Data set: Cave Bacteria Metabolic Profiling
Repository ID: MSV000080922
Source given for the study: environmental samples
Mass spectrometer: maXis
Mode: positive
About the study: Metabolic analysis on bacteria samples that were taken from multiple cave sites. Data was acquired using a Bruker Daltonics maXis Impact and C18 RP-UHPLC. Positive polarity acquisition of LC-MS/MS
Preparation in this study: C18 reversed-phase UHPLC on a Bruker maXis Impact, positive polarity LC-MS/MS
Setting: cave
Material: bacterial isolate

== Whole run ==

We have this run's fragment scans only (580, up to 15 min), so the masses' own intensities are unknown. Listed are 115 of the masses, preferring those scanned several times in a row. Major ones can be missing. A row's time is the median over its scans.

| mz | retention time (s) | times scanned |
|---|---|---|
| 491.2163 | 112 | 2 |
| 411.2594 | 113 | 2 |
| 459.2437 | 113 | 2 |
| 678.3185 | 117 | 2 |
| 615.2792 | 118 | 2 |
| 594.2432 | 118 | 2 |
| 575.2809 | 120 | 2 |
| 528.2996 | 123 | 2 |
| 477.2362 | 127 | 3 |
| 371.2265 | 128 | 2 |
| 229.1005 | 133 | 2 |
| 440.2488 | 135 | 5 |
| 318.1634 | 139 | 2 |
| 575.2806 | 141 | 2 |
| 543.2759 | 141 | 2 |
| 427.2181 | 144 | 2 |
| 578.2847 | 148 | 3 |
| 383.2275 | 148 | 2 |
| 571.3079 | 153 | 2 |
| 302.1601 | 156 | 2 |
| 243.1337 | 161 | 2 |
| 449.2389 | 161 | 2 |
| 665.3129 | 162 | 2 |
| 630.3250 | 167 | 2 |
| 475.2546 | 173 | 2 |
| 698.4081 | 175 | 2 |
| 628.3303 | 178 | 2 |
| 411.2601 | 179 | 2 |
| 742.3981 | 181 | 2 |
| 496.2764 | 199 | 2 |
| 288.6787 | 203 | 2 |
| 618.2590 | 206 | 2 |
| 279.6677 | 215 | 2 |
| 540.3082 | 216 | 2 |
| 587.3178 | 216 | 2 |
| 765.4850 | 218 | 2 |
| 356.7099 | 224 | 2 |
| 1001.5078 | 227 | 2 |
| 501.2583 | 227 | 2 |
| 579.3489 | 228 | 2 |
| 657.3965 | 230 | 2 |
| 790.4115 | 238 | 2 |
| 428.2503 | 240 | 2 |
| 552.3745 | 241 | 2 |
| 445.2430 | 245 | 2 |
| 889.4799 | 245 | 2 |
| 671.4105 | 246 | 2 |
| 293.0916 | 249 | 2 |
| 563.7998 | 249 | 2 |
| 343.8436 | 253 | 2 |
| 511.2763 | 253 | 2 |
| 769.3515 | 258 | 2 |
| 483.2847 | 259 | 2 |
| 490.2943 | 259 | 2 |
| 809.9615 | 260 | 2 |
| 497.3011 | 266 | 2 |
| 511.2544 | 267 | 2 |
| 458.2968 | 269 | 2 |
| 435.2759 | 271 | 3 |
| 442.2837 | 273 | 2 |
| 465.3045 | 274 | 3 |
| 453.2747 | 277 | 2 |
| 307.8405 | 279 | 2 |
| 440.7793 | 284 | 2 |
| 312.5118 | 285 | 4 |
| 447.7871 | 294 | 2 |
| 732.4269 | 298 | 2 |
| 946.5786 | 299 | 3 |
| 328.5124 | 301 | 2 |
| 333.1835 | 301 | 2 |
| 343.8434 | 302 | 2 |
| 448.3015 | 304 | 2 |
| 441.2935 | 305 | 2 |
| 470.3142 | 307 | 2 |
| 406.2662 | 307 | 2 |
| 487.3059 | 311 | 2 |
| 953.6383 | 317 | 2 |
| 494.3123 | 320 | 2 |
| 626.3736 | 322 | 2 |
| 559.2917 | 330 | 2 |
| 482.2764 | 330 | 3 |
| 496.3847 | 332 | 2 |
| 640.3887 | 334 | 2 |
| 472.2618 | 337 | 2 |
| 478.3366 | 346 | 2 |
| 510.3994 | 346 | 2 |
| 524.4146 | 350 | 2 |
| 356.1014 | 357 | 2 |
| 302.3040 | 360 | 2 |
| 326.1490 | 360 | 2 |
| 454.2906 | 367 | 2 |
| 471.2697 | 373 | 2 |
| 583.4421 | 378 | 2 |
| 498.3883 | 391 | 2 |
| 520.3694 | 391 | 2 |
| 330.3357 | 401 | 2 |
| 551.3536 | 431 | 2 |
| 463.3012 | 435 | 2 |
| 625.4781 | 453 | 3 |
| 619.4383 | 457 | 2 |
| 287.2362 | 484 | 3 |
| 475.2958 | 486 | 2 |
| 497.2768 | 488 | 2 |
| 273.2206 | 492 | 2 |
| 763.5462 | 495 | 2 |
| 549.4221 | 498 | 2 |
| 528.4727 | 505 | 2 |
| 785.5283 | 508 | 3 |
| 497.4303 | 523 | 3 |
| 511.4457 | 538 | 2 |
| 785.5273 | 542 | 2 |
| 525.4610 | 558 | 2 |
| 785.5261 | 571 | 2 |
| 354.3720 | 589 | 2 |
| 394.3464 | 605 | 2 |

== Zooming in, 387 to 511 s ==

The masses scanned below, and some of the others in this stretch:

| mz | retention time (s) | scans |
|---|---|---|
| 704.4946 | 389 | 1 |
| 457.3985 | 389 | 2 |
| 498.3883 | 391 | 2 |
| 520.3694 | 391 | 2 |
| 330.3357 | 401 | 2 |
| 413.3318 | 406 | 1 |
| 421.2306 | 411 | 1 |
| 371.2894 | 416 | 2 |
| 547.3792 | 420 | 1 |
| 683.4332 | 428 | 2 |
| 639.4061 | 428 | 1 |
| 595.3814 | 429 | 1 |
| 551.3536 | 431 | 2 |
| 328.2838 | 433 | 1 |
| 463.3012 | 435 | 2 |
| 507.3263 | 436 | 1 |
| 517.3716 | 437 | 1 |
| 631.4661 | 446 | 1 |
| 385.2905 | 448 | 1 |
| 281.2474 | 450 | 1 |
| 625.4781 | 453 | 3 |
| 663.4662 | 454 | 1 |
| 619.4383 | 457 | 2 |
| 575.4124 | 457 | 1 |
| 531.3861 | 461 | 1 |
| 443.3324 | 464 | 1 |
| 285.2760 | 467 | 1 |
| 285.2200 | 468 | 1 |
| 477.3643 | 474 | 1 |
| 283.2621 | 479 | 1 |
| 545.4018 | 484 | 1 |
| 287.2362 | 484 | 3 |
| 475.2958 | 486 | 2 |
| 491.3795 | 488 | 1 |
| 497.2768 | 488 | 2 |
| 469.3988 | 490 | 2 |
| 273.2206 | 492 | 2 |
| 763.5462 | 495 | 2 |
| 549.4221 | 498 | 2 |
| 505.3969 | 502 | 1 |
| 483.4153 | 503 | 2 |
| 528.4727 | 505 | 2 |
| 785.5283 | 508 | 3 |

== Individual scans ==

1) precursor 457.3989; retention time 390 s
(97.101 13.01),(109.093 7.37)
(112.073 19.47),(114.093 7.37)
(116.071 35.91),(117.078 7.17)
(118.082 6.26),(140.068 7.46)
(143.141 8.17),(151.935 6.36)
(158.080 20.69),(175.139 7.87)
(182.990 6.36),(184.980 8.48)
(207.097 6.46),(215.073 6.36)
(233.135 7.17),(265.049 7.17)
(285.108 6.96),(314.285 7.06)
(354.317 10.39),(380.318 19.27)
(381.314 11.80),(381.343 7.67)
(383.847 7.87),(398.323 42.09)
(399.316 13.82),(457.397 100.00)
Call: Tentative formulas, best first: C26H53N2O4+, score 0.19. Precursor loses C3H9N to 398.323. By mass alone: 116.071 C5H10NO2+, 97.101 C7H13+.

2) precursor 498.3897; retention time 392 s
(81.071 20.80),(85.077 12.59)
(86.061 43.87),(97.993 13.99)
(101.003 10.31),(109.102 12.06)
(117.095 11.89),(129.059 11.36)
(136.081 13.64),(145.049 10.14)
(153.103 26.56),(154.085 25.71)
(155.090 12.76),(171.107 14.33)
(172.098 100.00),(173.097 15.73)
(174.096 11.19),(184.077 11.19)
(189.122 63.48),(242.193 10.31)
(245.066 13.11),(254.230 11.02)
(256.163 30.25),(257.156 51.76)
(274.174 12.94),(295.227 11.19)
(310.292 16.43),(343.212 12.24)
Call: Tentative composition C27H52N3O5+. This scan alone may not settle the call. (p = 0.70).
Peak formulas, by exact mass:
81.071: C6H9+
85.077: C4H9N2+
86.061: C4H8NO+
109.102: C8H13+
145.049: C6H9O4+
153.103: C8H13N2O+
154.085: C8H12NO2+
172.098: C8H14NO3+
173.097: C12H13O+
184.077: C12H10NO+
189.122: C8H17N2O3+
242.193: C17H24N+
256.163: C12H22N3O3+
257.156: C17H21O2+
274.174: C12H24N3O4+
295.227: C18H31O3+

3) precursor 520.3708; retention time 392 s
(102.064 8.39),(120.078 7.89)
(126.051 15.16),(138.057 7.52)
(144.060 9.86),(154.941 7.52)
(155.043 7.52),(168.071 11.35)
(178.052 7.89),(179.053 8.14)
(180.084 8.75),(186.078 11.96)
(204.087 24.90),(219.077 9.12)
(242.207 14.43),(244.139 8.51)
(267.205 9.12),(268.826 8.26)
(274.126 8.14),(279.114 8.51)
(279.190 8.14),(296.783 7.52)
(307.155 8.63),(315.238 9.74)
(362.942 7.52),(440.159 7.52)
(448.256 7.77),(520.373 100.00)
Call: Tentative composition C27H51N3NaO5+. This ion alone may not settle the call. (p = 0.68).
Peak formulas, by exact mass:
138.057: C7H8NO2+
155.043: C4H8N2NaO3+
204.087: C8H14NO5+
307.155: C15H24NaO5+
315.238: C18H32N2NaO+
520.373: C27H51N3NaO5+ precursor

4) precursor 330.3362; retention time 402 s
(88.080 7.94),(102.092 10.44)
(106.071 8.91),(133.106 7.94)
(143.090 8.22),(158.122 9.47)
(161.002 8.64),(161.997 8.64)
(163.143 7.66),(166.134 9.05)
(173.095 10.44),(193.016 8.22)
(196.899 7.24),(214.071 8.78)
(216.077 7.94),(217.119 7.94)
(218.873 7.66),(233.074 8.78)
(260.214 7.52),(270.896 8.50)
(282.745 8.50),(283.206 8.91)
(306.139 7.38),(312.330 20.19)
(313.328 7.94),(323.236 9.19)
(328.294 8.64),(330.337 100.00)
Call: Tentative composition C20H44NO2+. This scan alone may not settle the call.

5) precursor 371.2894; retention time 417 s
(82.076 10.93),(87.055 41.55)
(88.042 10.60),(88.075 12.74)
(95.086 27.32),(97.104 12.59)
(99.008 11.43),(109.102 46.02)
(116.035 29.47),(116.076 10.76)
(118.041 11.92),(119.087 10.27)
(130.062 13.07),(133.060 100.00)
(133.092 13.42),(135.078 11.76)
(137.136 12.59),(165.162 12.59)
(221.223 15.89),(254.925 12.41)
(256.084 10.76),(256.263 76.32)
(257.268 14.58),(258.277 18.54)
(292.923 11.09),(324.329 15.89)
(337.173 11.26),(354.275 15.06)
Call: The ion is C20H39N2O4+. (p = 0.99).
Peak formulas, by exact mass:
87.055: C3H7N2O+
88.075: C4H10NO+
95.086: C7H11+
99.008: C4H3O3+
109.102: C8H13+
116.035: C4H6NO3+
119.087: C9H11+
133.060: C4H9N2O3+
135.078: C4H11N2O3+
165.162: C12H21+
256.263: C16H34NO+ (C4H5NO3 lost)
258.277: C16H36NO+ (C4H3NO3 lost)

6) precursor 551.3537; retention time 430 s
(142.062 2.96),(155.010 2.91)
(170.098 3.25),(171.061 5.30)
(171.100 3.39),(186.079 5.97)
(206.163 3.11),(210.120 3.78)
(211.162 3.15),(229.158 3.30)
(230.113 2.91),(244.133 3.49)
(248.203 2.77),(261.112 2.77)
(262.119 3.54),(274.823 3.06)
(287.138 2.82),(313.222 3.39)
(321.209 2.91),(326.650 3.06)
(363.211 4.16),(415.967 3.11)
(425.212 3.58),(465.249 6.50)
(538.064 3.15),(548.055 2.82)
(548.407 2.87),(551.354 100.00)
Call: Tentative composition C29H52NaO8+. This ion alone may not settle the call.

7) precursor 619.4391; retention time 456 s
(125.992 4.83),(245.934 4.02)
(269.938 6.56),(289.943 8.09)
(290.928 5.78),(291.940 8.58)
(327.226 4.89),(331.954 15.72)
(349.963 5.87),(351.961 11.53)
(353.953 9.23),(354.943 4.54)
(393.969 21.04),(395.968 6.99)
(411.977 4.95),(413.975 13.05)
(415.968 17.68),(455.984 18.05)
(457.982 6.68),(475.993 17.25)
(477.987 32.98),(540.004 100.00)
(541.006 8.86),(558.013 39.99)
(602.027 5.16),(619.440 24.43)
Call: Tentative composition C31H64NaO10+. This ion alone may not settle the call. Some main peaks are unassigned, so the spectrum may be mixed.

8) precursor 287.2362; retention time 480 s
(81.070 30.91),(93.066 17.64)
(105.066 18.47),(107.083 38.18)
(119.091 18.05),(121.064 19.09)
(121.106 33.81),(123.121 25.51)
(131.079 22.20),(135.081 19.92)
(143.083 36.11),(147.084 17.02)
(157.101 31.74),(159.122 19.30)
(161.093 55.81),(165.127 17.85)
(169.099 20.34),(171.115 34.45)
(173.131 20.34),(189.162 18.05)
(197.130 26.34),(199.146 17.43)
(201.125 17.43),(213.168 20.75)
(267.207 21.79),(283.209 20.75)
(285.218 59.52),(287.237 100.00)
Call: The ion is C20H31O+. This scan alone may not settle the call. Some main peaks are unassigned, so the spectrum may be mixed.

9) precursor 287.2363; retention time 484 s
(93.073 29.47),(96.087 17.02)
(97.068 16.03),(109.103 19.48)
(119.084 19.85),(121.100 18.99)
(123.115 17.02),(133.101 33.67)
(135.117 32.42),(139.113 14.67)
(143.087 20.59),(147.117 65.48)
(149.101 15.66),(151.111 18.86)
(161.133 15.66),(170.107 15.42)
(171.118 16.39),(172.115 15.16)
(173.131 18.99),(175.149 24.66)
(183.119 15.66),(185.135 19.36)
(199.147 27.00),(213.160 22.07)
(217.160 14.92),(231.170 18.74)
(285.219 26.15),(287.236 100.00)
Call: The ion is C20H31O+. (p = 0.99). Class: Prenol lipids.
Structure candidates for C20H30O [M+H]+, most likely first:
14-Oxo-3,7,18-dolabellatriene, C=C(C)C1CC(=O)C2(C)CC=C(C)CCC=C(C)CCC12 (0.06)
CC(C=CC1=C(C)CCCC1(C)C)=CC=CC=C(C)CO (0.05)
other (0.89)
Peak formulas, by exact mass:
109.103: C8H13+ (C12H18O lost)
119.084: C9H11+ (C11H20O lost)
121.100: C9H13+ (C11H18O lost)
133.101: C10H13+ (C10H18O lost)
135.117: C10H15+ (C10H16O lost)
139.113: C9H15O+ (C11H16 lost)
143.087: C11H11+ (C9H20O lost)
147.117: C11H15+ (C9H16O lost)
151.111: C10H15O+ (C10H16 lost)
161.133: C12H17+ (C8H14O lost)
171.118: C13H15+ (C7H16O lost)
173.131: C13H17+ (C7H14O lost)
175.149: C13H19+ (C7H12O lost)
199.147: C15H19+ (C5H12O lost)
217.160: C15H21O+ (C5H10 lost)
287.236: C20H31O+ precursor

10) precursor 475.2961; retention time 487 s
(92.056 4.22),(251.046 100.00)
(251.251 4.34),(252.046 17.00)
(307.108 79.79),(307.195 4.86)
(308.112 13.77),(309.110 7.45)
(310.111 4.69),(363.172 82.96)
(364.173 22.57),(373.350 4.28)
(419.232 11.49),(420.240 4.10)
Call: Tentatively bis(2,4-ditert-butylphenyl) hydrogen phosphate, CC(C)(C)c1ccc(OP(=O)(O)Oc2ccc(C(C)(C)C)cc2C(C)(C)C)c(C(C)(C)C)c1 (C28H43O4P, [M+H]+). (p = 0.54). Class: Organic phosphoric acids and derivatives.
Structure candidates for C28H43O4P [M+H]+, most likely first:
bis(2,4-ditert-butylphenyl) hydrogen phosphate, CC(C)(C)c1ccc(OP(=O)(O)Oc2ccc(C(C)(C)C)cc2C(C)(C)C)c(C(C)(C)C)c1 (0.54)
other (0.46)
Peak formulas, by exact mass:
307.108: C16H20O4P+ (C12H24 lost)
363.172: C20H28O4P+ (C8H16 lost)
419.232: C24H36O4P+ (C4H8 lost)

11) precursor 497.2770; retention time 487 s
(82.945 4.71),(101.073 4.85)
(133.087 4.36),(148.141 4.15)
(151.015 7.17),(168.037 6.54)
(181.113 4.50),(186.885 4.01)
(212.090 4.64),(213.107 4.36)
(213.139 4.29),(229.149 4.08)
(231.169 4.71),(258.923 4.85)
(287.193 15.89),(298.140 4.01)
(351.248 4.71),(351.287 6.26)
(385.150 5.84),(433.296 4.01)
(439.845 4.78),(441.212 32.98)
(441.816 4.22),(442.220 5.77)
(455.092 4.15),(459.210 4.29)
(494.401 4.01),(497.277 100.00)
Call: Appears at about the same time as scan 10, and together they fit one molecule, C28H43O4P, as [M+H]+ there and [M+Na]+ here. That would make the ion C28H43NaO4P+.

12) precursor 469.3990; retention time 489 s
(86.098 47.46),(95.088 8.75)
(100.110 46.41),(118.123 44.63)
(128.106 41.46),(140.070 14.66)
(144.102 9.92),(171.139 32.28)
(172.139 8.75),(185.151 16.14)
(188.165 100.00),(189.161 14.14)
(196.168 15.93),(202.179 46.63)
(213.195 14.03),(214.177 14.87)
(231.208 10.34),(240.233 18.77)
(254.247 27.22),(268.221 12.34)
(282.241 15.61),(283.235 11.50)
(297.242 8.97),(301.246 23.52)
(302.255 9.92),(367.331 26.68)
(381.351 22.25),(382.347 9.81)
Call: Tentative formulas, best first: C27H53N2O4+, score 0.62. If right, neutral C27H52N2O4, [M+H]+. If C27H53N2O4+: peaks explained: 381.351 C23H45N2O2+, 367.331 C22H43N2O2+, 301.246 C16H33N2O3+, 297.242 C18H33O3+, 283.235 C16H31N2O2+, 282.241 C17H32NO2+, 254.247 C16H32NO+, 240.233 C15H30NO+, 231.208 C12H27N2O2+, 213.195 C12H25N2O+, 202.179 C11H24NO2+, 196.168 C12H22NO+, 189.161 C9H21N2O2+, 188.165 C10H22NO2+, 171.139 C10H19O2+, 144.102 C7H14NO2+, 140.070 C7H10NO2+, 128.106 C7H14NO+, 118.123 C6H16NO+, 100.110 C6H14N+, 86.098 C5H12N+.

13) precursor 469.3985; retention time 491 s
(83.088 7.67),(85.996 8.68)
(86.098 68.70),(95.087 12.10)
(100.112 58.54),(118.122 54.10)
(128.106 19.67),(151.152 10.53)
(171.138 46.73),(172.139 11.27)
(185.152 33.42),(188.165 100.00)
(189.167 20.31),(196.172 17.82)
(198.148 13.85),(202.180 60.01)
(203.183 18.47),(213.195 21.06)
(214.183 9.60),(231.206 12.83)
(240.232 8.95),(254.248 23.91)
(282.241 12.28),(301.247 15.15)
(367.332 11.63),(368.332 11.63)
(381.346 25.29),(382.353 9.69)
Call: Tentative formulas, best first: C27H53N2O4+, score 0.57. If right, neutral C27H52N2O4, [M+H]+. If C27H53N2O4+: peaks explained: 381.346 C23H45N2O2+, 368.332 C26H42N+, 367.332 C22H43N2O2+, 301.247 C16H33N2O3+, 282.241 C17H32NO2+, 254.248 C16H32NO+, 240.232 C15H30NO+, 231.206 C12H27N2O2+, 214.183 C12H24NO2+, 213.195 C12H25N2O+, 202.180 C11H24NO2+, 198.148 C11H20NO2+, 196.172 C12H22NO+, 188.165 C10H22NO2+, 185.152 C11H21O2+, 171.138 C10H19O2+, 128.106 C7H14NO+, 118.122 C6H16NO+, 100.112 C6H14N+, 95.087 C7H11+, 86.098 C5H12N+.

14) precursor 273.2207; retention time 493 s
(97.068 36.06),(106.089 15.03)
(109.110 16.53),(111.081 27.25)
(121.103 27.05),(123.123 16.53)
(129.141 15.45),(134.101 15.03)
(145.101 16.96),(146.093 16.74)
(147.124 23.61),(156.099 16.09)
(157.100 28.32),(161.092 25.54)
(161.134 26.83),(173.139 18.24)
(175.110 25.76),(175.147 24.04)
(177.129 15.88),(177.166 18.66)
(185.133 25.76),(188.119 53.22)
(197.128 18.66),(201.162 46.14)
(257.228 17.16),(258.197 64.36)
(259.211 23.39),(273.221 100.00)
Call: Tentative composition C19H29O+.

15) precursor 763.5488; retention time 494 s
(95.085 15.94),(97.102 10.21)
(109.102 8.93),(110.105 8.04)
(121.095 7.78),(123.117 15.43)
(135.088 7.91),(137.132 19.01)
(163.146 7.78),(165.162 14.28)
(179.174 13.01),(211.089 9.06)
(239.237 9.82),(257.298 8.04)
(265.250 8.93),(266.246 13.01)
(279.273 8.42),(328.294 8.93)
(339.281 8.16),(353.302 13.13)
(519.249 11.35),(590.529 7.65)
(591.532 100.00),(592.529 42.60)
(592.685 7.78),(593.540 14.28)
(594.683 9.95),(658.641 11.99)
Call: C41H80O10P+; most likely C41H79O10P as [M+H]+. No structure assigned. (p = 0.75).
Structure candidates for C41H79O10P [M+H]+, most likely first:
CCCCCCCCCCCCCCCC(=O)OCC(COP(=O)(O)OCC(O)CO)OC(=O)CCCCCCCCCC1CC1CCCCCC (0.04)
other (0.96)
Peak formulas, by exact mass:
95.085: C7H11+
97.102: C7H13+
109.102: C8H13+
123.117: C9H15+
137.132: C10H17+
163.146: C12H19+
165.162: C12H21+
239.237: C16H31O+
353.302: C22H41O3+

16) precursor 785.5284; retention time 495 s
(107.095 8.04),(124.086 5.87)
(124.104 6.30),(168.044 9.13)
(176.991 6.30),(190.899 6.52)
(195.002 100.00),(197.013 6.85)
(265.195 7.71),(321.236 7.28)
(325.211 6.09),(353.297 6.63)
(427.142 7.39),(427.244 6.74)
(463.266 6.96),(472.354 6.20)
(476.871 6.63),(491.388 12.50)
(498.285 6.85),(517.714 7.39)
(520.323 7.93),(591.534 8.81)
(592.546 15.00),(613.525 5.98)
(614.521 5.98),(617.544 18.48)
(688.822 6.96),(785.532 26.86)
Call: C41H79NaO10P+; most likely C41H79O10P as [M+Na]+. No structure assigned. (p = 0.75). Class: Glycerophospholipids.
Peak formulas, by exact mass:
176.991: C3H7NaO5P+
195.002: C3H9NaO6P+
491.388: C27H56O5P+
785.532: C41H79NaO10P+ precursor

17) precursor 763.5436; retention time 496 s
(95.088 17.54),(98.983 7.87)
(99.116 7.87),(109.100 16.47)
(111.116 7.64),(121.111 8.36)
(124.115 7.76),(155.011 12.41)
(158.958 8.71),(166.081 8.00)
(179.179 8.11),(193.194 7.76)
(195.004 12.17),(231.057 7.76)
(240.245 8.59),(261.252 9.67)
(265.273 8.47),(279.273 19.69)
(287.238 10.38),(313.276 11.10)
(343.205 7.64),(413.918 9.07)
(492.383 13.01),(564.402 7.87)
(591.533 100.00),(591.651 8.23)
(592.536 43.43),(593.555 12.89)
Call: C41H80O10P+; most likely C41H79O10P as [M+H]+. No structure assigned. (p = 0.75).
Peak formulas, by exact mass:
98.983: H4O4P+
99.116: C7H15+
109.100: C8H13+
111.116: C8H15+
179.179: C13H23+
193.194: C14H25+
195.004: C5H8O6P+
287.238: C20H31O+
313.276: C19H37O3+
593.555: C38H73O4+ (C3H7O6P lost)

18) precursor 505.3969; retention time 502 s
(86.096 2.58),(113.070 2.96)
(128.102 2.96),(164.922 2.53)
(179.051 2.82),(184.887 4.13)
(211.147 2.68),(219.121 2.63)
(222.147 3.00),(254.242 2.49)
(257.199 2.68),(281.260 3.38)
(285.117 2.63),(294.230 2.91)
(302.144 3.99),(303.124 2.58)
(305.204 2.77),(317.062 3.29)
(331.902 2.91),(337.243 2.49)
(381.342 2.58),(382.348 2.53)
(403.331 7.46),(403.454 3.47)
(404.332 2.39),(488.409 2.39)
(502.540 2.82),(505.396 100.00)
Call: Tentative composition C28H54N2NaO4+. This ion alone may not settle the call.

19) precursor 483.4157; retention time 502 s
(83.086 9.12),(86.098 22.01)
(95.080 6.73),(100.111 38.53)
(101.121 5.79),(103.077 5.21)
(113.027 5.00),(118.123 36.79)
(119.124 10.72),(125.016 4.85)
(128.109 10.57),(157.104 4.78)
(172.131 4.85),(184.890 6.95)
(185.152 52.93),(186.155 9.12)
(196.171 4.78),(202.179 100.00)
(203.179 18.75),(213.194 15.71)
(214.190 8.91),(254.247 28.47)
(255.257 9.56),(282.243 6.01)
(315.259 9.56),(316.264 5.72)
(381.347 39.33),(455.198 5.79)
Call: C28H55N2O4+; most likely C28H54N2O4 as [M+H]+. No structure assigned. (p = 0.75).
Structure candidates for C28H54N2O4 [M+H]+, most likely first:
CCCCCCCCCCCC(=O)NC(C(=O)NCCCCCCCCCCC(=O)O)C(C)C (0.48)
other (0.52)
Peak formulas, by exact mass:
83.086: C6H11+
86.098: C5H12N+
100.111: C6H14N+
103.077: C5H11O2+
118.123: C6H16NO+
185.152: C11H21O2+
196.171: C12H22NO+
202.179: C11H24NO2+
203.179: C15H23+
213.194: C12H25N2O+
254.247: C16H32NO+
282.243: C17H32NO2+
381.347: C23H45N2O2+ (C5H10O2 lost)

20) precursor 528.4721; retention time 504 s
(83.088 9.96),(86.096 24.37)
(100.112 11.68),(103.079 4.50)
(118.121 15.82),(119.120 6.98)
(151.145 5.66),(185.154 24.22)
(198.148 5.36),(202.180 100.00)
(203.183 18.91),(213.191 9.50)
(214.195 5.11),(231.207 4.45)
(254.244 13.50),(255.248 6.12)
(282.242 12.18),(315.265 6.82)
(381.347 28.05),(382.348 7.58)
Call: By mass alone: 119.120 C5H15N2O+, 118.121 C6H16NO+, 100.112 C6H14N+, 86.096 C5H12N+. Possible markers: 86.096 (leucine or isoleucine immonium).

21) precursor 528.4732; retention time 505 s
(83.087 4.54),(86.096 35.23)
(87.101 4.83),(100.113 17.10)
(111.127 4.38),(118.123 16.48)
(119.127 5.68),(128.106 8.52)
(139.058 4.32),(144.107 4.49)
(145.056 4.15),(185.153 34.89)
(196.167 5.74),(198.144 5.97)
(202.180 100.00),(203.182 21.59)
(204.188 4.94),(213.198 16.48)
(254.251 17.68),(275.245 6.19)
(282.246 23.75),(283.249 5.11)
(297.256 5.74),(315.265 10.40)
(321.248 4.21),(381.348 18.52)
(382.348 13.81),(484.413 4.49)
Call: Tentative formulas, best first: C35H62NO2+, score 0.32. By mass alone: 118.123 C6H16NO+, 100.113 C6H14N+, 86.096 C5H12N+. Possible markers: 86.096 (leucine or isoleucine immonium).

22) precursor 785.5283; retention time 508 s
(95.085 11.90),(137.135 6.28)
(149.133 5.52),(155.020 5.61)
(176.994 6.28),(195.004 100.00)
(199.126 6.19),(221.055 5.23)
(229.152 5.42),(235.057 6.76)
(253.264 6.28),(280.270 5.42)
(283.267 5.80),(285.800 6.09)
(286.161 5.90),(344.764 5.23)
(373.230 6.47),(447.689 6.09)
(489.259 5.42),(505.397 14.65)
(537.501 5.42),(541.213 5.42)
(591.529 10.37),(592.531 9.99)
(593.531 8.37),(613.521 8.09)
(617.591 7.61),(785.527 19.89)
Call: Tentative composition C41H79NaO10P+. (p = 0.62).
Peak formulas, by exact mass:
95.085: C7H11+
149.133: C11H17+
283.267: C18H35O2+
505.397: C28H58O5P+
617.591: C39H78NaO3+ (C2HO7P lost)
785.527: C41H79NaO10P+ precursor

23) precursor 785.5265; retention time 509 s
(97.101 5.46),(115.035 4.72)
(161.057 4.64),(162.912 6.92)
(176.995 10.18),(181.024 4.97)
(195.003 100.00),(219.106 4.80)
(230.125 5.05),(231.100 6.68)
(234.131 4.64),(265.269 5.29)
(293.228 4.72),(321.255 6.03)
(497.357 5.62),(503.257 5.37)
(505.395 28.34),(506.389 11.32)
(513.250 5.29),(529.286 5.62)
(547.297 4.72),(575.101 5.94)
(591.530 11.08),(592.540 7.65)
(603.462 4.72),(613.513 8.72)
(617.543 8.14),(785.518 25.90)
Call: C41H79NaO10P+; most likely C41H79O10P as [M+Na]+. No structure assigned. (p = 0.75). Class: Glycerophospholipids.
Peak formulas, by exact mass:
97.101: C7H13+
115.035: C3H8NaO3+
161.057: C8H10NaO2+
195.003: C3H9NaO6P+
293.228: C22H29+
497.357: C25H54O7P+
529.286: C25H47NaO8P+
547.297: C25H49NaO9P+

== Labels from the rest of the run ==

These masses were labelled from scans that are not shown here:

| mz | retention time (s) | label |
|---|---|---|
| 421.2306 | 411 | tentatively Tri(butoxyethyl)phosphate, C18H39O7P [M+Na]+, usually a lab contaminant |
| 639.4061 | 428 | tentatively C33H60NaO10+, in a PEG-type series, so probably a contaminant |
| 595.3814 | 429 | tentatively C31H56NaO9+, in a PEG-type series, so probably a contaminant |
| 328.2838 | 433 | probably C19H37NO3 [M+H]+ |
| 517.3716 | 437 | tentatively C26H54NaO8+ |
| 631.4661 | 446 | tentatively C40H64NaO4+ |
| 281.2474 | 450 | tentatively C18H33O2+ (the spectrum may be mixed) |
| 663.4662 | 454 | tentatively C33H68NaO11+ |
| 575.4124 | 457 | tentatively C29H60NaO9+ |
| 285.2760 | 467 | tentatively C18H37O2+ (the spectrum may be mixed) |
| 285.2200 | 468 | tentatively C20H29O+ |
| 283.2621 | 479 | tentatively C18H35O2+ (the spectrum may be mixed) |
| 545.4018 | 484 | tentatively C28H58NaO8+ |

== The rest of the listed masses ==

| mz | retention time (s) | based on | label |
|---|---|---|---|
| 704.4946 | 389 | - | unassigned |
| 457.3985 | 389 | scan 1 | unassigned |
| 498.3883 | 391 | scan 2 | tentatively C27H52N3O5+ |
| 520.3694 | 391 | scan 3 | tentatively C27H51N3NaO5+ |
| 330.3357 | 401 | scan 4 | tentatively C20H44NO2+ |
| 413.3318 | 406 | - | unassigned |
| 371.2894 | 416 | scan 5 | C20H39N2O4+ |
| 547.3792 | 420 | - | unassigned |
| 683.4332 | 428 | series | likely an ethoxylated polymer, in a series 44.026 Da apart in neutral mass |
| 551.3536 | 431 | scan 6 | tentatively C29H52NaO8+, in a PEG-type series, so probably a contaminant |
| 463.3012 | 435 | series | likely an ethoxylated polymer, in a series 44.026 Da apart in neutral mass |
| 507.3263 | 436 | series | likely an ethoxylated polymer, in a series 44.026 Da apart in neutral mass |
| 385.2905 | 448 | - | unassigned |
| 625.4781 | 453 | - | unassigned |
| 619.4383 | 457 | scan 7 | tentatively C31H64NaO10+ (the spectrum may be mixed) |
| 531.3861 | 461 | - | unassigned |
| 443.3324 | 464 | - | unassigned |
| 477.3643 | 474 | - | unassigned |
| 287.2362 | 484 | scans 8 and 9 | probably C20H31O+ (the spectrum may be mixed) |
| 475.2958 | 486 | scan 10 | tentatively bis(2,4-ditert-butylphenyl) hydrogen phosphate, C28H43O4P [M+H]+, usually a lab contaminant |
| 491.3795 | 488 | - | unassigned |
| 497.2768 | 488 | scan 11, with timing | probably [M+Na]+ of the molecule that gives 475.2958 (C28H43O4P), usually a lab contaminant |
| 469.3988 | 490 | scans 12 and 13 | unassigned |
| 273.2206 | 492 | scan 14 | tentatively C19H29O+ |
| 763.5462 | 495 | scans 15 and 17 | probably C41H79O10P [M+H]+ |
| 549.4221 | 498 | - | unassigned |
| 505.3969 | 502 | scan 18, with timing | probably [M+Na]+ of the molecule that gives 483.4153 (C28H54N2O4) |
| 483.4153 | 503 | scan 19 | probably C28H54N2O4 [M+H]+ |
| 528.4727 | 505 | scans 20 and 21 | unassigned |
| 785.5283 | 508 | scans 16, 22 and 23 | probably C41H79O10P [M+Na]+ |

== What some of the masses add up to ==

- At 486 s, 2 masses probably come from one molecule, tentatively bis(2,4-ditert-butylphenyl) hydrogen phosphate (C28H43O4P), usually a lab contaminant: 475.2958 [M+H]+ and 497.2768 [M+Na]+.
- At 503 s, 2 masses probably come from one molecule, C28H54N2O4: 483.4153 [M+H]+ and 505.3969 [M+Na]+.